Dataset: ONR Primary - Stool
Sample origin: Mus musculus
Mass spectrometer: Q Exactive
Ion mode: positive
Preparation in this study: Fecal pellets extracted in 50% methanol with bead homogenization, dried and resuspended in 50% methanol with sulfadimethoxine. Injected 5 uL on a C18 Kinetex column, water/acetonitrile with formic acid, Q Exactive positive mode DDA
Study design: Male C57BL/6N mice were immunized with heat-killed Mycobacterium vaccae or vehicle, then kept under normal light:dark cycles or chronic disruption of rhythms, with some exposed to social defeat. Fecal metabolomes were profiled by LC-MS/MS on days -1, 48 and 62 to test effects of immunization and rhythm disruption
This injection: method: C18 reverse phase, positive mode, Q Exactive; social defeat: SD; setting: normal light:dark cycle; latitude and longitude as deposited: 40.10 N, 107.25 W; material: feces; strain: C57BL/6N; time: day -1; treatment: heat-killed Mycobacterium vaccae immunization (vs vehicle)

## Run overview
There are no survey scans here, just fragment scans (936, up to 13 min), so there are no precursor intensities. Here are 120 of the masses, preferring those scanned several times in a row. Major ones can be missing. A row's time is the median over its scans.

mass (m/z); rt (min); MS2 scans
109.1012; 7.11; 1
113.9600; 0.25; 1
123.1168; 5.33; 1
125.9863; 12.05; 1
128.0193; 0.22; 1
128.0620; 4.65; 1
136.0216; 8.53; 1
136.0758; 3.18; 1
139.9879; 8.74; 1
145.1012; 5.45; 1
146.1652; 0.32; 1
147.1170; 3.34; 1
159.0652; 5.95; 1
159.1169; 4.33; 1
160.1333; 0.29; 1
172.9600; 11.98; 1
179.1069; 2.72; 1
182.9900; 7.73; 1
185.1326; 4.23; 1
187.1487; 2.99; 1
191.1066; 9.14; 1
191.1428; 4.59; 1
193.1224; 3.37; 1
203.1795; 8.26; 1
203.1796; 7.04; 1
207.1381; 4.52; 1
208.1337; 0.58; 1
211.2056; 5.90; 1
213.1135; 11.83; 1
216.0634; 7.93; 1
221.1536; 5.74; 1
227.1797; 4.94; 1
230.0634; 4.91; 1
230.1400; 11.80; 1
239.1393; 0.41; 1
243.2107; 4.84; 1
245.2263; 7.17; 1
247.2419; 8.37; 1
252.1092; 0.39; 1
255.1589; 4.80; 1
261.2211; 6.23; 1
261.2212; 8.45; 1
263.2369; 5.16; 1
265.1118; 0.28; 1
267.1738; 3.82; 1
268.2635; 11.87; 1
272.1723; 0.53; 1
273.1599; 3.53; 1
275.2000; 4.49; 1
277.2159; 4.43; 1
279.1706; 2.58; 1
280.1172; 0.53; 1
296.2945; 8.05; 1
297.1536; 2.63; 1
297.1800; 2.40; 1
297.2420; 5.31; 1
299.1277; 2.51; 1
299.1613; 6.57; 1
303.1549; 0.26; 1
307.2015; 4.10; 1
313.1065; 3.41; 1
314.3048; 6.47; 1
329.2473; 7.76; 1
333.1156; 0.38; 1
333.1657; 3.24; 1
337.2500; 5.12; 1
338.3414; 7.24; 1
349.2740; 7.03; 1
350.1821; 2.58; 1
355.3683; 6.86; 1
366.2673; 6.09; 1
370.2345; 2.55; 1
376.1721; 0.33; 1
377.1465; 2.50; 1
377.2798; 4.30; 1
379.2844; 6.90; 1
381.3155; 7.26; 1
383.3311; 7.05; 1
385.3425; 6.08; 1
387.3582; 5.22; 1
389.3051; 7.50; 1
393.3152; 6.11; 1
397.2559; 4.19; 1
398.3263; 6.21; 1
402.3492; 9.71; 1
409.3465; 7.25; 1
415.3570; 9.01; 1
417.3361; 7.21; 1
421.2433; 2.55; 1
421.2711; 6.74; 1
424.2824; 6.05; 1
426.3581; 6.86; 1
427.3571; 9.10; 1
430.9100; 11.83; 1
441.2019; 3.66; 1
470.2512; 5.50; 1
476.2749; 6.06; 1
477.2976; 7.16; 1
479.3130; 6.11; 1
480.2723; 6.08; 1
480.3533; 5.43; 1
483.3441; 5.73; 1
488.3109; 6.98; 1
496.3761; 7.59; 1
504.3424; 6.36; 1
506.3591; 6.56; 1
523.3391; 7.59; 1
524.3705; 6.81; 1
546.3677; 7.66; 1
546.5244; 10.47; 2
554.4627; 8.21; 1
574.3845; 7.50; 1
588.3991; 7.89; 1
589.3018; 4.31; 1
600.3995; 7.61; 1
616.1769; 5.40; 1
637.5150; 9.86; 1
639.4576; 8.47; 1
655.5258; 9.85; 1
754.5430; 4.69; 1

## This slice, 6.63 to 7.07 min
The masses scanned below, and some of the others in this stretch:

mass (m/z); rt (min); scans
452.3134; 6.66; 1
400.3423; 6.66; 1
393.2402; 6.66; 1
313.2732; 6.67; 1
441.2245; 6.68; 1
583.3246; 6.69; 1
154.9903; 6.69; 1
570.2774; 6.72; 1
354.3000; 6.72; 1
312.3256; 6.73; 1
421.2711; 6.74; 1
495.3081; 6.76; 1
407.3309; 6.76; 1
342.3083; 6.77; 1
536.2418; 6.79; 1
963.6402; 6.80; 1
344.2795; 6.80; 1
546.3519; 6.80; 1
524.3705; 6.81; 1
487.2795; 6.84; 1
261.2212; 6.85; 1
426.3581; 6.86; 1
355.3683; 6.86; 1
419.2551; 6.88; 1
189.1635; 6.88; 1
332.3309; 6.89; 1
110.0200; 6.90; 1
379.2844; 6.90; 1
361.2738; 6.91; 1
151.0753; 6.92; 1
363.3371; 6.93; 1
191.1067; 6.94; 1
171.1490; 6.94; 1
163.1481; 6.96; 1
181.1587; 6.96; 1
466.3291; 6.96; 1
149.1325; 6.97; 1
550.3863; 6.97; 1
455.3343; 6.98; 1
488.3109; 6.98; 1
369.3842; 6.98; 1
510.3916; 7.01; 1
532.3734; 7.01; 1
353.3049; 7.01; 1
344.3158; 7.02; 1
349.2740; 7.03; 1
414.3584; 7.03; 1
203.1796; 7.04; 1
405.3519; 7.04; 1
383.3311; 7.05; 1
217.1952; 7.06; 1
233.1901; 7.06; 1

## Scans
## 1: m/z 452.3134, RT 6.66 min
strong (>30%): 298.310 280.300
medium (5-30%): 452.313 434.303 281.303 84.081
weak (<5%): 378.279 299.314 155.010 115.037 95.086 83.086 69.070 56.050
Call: Losses from the precursor: H2O to 434.303. Peaks explained: 434.303 C22H45NO5P+, 298.310 C19H40NO+, 280.300 C19H38N+, 84.081 C5H10N+. A weak lead: LPE O-17:1, C22H46NO6P, [M+H]+. Confidence 0.64.

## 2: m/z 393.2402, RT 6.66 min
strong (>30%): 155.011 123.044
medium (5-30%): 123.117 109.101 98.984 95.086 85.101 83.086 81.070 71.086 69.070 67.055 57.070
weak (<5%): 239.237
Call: Fragment formulas: 155.011 C3H8O5P+, 123.044 C7H7O2+. Ion formula C19H38O6P+; adduct and structure open. Confidence 1.00.

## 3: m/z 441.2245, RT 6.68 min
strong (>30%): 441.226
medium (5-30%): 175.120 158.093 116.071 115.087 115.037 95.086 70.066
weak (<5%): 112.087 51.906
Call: Fragment formulas: 175.120 C6H15N4O2+, 158.093 C6H12N3O2+, 116.071 C5H10NO2+, 115.087 C5H11N2O+, 95.086 C7H11+, 70.066 C4H8N+. Ion formula probably C22H29N6O4+. Confidence 0.72.
Ranked candidates for C22H28N6O4 [M+H]+:
NC(=O)C1CCCN1C(=O)C(CCCN=C(N)N)NC(=O)c1ccc2ccccc2c1O 0.16
NC(N)=NCCCC(NC(=O)C(Cc1ccccc1)NC(=O)c1ccccc1N)C(=O)O 0.11
other 0.73

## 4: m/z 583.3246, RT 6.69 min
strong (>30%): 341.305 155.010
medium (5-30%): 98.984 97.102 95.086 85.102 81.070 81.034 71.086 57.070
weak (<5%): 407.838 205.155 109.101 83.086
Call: Peaks explained: 341.305 C21H41O3+, 155.010 C3H8O5P+, 98.984 H4O4P+, 57.070 C4H9+. Likely the lipid LPI 18:0 (C27H53O12P, [M+H-H2O]+). Confidence 0.82.

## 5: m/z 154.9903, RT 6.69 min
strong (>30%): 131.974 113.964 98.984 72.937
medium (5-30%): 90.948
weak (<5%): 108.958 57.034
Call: Reads as inorganic or metal-containing ion. Confidence 0.80.

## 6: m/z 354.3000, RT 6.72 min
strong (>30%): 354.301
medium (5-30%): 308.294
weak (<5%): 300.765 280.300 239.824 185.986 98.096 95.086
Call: Losses from the precursor: CH2O2 to 308.294, C2H2O3 to 280.300. Assigned product ions: 280.300 C19H38N+, 98.096 C6H12N+. Likely formula C21H39NO3 ([M+H]+, ion C21H40NO3+).

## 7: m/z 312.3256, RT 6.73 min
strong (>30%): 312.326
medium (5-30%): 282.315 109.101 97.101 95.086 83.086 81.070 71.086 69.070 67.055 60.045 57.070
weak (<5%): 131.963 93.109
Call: Ion formula C20H42NO+; adduct and structure open. Confidence 1.00.

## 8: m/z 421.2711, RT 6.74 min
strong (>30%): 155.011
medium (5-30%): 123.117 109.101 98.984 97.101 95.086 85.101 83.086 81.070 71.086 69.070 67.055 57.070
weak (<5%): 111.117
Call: Ion formula probably C23H42KO4+. This ion alone may not settle the call. Confidence 0.88.

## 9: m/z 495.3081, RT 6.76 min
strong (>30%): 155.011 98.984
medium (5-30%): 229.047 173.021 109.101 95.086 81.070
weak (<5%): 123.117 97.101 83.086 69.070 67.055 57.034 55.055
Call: Fragments: 229.047 C6H14O7P+, 173.021 C3H10O6P+, 155.011 C3H8O5P+, 98.984 H4O4P+. Likely formula C24H47O8P ([M+H]+, ion C24H48O8P+). Confidence 0.99.

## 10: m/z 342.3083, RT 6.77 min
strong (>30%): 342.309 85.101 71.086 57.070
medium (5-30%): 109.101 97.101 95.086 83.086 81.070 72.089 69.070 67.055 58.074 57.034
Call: Ion formula probably C21H41O3+. The selected precursor is its M+1 isotope peak. Confidence 0.71.

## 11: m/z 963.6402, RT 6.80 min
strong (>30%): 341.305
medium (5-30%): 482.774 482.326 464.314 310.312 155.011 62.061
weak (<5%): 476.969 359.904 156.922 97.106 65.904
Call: Fragment formulas: 464.314 C23H47NO6P+, 341.305 C21H41O3+, 310.312 C20H40NO+, 155.011 C3H8O5P+, 62.061 C2H8NO+. Ion formula probably C46H97N2O14P2+. Confidence 0.89.

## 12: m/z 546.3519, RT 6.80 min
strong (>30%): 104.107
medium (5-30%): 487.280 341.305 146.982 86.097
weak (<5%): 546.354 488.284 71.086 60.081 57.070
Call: Losses from the precursor: C3H9N to 487.280. Peaks explained: 487.280 C23H45NaO7P+, 146.982 C2H5NaO4P+, 104.107 C5H14NO+. Likely formula C26H54NO7P ([M+Na]+, ion C26H54NNaO7P+). Confidence 0.99.

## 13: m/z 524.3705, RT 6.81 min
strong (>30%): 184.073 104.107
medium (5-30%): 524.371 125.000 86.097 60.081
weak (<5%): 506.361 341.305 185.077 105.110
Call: Comes out with scan 12, and together they fit one molecule, C26H54NO7P, as [M+Na]+ there and [M+H]+ here. Fragments: 184.073 C5H15NO4P+, 104.107 C5H14NO+, 86.097 C5H12N+. Level 3: LPC 18:0 | C26H54NO7P | [M+H]+.

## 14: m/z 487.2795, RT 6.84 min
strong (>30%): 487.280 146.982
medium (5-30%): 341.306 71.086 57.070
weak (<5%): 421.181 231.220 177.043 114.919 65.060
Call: Peaks explained: 341.306 C21H41O3+, 146.982 C2H5NaO4P+. Likely formula C23H45O7P ([M+Na]+, ion C23H45NaO7P+). Confidence 0.87.
Ranked candidates for C23H45O7P [M+Na]+:
CCCCCCCCCCCCCCCCCC(=O)OCC(O)COP1(=O)OCCO1 (in silico) 0.19
other 0.81

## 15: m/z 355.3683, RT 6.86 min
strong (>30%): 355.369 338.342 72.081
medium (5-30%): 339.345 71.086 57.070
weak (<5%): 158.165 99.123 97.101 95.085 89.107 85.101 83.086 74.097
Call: Assigned product ions: 338.342 C22H44NO+, 72.081 C4H10N+, 71.086 C5H11+. Likely formula C22H46N2O ([M+H]+, ion C22H47N2O+). Confidence 0.99. Likely class: Fatty Acyls.

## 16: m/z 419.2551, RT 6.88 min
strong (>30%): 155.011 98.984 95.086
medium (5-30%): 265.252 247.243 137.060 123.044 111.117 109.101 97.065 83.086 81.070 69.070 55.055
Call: Peaks explained: 155.011 C3H8O5P+, 98.984 H4O4P+, 95.086 C7H11+. Ion formula C21H40O6P+; adduct and structure open. Confidence 0.95.

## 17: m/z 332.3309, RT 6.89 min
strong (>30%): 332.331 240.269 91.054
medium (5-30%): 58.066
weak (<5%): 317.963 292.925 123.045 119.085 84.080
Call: Assigned ions: 240.269 C16H34N+, 91.054 C7H7+, 58.066 C3H8N+. Ion formula C23H42N+; adduct and structure open. Confidence 1.00.

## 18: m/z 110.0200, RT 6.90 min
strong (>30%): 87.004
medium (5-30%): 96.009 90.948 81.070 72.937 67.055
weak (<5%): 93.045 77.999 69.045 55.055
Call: Not annotated.

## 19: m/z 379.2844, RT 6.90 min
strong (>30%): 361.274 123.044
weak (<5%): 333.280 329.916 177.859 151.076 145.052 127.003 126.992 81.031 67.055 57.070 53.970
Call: Losses from the precursor: H2O to 361.274. Ion formula C23H39O4+; adduct and structure open. A better scan would help confirm this. Confidence 0.95.

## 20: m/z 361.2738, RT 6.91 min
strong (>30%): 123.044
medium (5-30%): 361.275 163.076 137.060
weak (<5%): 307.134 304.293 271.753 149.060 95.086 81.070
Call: Assigned ions: 163.076 C10H11O2+, 137.060 C8H9O2+, 123.044 C7H7O2+. Ion formula C23H37O3+; adduct and structure open. Confidence 0.99.

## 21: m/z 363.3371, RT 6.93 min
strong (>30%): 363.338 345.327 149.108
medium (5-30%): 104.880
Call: Fragments: 345.327 C23H41N2+, 149.108 C9H13N2+. Ion formula C23H43N2O+; adduct and structure open. Confidence 0.99.
Ranked candidates for C23H42N2O [M+H]+:
1-(2-octadec-9-enyl-1H-imidazol-5-yl)ethanol, CCCCCCCCC=CCCCCCCCCc1ncc(C(C)O)[nH]1 0.11
2-(dioctylamino)-1-pyridin-3-ylethanol, CCCCCCCCN(CCCCCCCC)CC(O)c1cccnc1 0.06
CCCCCCCCCCCCCCCC=Cc1nc(C(C)O)cn1C 0.04
other 0.79

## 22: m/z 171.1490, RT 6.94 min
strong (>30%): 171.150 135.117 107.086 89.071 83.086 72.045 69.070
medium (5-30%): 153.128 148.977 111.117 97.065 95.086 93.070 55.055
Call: Likely formula C9H18N2O ([M+H]+, ion C9H19N2O+). A better scan would help confirm this. Confidence 0.79.

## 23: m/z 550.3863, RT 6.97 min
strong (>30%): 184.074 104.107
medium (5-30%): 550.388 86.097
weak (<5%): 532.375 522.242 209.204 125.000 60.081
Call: Fragment formulas: 184.074 C5H15NO4P+, 125.000 C2H6O4P+, 104.107 C5H14NO+, 86.097 C5H12N+. lysophosphatidylcholine; LPC 20:1; C28H56NO7P; [M+H]+.

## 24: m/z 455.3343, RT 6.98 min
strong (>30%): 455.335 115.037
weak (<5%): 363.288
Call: Assigned ions: 363.288 C21H40NaO3+, 115.037 C3H8NaO3+. Likely formula C24H48O6 ([M+Na]+, ion C24H48NaO6+). Confidence 1.00.

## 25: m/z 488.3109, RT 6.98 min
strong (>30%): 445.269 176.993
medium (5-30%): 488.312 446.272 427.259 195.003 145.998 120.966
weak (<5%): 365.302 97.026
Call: Fragment formulas: 445.269 C21H43NaO6P+, 427.259 C21H41NaO5P+, 195.003 C3H9NaO6P+, 176.993 C3H7NaO5P+, 145.998 C2H6NNaO3P+. Likely the lipid LPE O-18:1 (C23H48NO6P, [M+Na]+). Confidence 0.72.

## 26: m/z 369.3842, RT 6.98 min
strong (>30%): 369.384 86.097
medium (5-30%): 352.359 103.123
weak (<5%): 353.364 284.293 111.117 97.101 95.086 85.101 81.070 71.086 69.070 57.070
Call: Assigned product ions: 352.359 C23H46NO+, 103.123 C5H15N2+, 86.097 C5H12N+, 71.086 C5H11+, 57.070 C4H9+. Likely formula C23H48N2O ([M+H]+, ion C23H49N2O+). Confidence 0.99. Likely class: Fatty Acyls.
Ranked candidates for C23H48N2O [M+H]+:
N-(5-aminopentyl)octadecanamide, CCCCCCCCCCCCCCCCCC(=O)NCCCCCN (in silico) 0.12
other 0.88

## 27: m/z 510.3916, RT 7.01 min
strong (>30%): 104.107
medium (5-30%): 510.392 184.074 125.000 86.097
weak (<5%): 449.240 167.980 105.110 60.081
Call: Marker ions: 184.074 phosphocholine head group, 104.107 choline. Lipid LPC O-18:0 (C26H56NO6P, [M+H]+), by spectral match.

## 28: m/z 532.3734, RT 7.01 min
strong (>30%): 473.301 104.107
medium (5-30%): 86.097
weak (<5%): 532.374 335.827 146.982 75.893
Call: Elutes with scan 27, and the two masses fit one molecule, C26H56NO6P, as [M+H]+ there and [M+Na]+ here. Losses from the precursor: C3H9N to 473.301. Fragment formulas: 473.301 C23H47NaO6P+, 104.107 C5H14NO+. Likely the lipid LPC O-18:0 (C26H56NO6P, [M+Na]+). Confidence 0.84.

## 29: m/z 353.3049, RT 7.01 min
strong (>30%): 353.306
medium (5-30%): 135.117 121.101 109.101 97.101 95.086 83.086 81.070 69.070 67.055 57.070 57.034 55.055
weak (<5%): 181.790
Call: Fragments: 97.101 C7H13+, 83.086 C6H11+. Ion formula C22H41O3+; adduct and structure open. Confidence 1.00.

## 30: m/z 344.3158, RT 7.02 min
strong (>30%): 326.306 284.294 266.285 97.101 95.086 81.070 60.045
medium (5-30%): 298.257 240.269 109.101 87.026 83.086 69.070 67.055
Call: Fragment formulas: 326.306 C20H40NO2+, 266.285 C18H36N+, 60.045 C2H6NO+. Lipid Cer 20:0;O2 (C20H41NO3, [M+H]+); chains and positions are not fixed. Confidence 0.90.

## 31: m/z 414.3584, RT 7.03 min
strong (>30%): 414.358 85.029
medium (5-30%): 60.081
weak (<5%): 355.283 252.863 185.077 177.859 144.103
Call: Peaks explained: 355.283 C21H39O4+, 85.029 C4H5O2+, 60.081 C3H10N+. [M+H]+ of CAR 17:0, C24H47NO4 (rule-based lipid annotation).

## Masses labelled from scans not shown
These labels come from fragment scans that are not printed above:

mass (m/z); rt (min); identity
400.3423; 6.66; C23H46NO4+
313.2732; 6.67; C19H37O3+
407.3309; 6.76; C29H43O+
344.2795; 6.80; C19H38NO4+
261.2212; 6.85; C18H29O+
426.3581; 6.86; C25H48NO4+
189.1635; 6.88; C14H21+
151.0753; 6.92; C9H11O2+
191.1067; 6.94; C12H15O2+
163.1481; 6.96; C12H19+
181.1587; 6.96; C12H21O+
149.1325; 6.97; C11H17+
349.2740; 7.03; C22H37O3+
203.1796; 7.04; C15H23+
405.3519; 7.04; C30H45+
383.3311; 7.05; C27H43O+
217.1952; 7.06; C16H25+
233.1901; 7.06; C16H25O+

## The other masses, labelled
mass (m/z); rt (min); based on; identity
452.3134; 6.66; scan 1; tentatively LPE O-17:1, C22H46NO6P [M+H]+
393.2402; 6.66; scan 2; C19H38O6P+
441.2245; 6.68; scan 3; tentatively C22H29N6O4+
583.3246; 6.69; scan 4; likely LPI 18:0, C27H53O12P [M+H-H2O]+
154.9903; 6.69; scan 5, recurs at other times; probably an inorganic or metal-containing ion (perhaps background, or a peak's tail)
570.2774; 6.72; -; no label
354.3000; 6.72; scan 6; probably C21H39NO3 [M+H]+
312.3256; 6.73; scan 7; C20H42NO+
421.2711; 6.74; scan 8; tentatively C23H42KO4+
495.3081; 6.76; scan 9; probably C24H47O8P [M+H]+
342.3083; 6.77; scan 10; perhaps an isotope peak of C21H41O3+
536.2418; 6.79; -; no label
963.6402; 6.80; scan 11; tentatively C46H97N2O14P2+
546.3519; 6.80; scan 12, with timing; probably [M+Na]+ of the molecule that gives 524.3705 (LPC 18:0)
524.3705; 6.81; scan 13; LPC 18:0, C26H54NO7P [M+H]+
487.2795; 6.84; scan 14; probably C23H45O7P [M+Na]+
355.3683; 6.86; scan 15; probably C22H46N2O [M+H]+
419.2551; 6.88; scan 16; C21H40O6P+
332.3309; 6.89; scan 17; C23H42N+
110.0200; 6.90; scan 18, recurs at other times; no label (perhaps background, or a peak's tail)
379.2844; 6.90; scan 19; probably C23H39O4+
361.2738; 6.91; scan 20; C23H37O3+
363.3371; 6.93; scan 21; C23H43N2O+
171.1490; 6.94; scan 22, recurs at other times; probably C9H18N2O [M+H]+ (perhaps background, or a peak's tail)
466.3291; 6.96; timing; probably [M+H]+ of the molecule that gives 488.3109 (likely LPE O-18:1)
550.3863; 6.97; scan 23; LPC 20:1, C28H56NO7P [M+H]+
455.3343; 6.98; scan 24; probably C24H48O6 [M+Na]+
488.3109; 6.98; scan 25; likely LPE O-18:1, C23H48NO6P [M+Na]+
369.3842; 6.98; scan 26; probably C23H48N2O [M+H]+
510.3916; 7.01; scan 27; putatively LPC O-18:0, C26H56NO6P [M+H]+
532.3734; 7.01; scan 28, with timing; probably [M+Na]+ of the molecule that gives 510.3916 (putatively LPC O-18:0)
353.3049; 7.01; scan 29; C22H41O3+
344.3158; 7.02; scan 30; Cer 20:0;O2, C20H41NO3 [M+H]+
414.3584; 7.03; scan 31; CAR 17:0, C24H47NO4 [M+H]+

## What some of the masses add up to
- At 6.81 min, 2 masses probably come from one molecule, LPC 18:0 (C26H54NO7P): 524.3705 [M+H]+ and 546.3519 [M+Na]+.
- At 6.98 min, 2 masses probably come from one molecule, likely LPE O-18:1 (C23H48NO6P): 488.3109 [M+Na]+ and 466.3291 [M+H]+.
- At 7.01 min, 2 masses probably come from one molecule, putatively LPC O-18:0 (C26H56NO6P): 510.3916 [M+H]+ and 532.3734 [M+Na]+.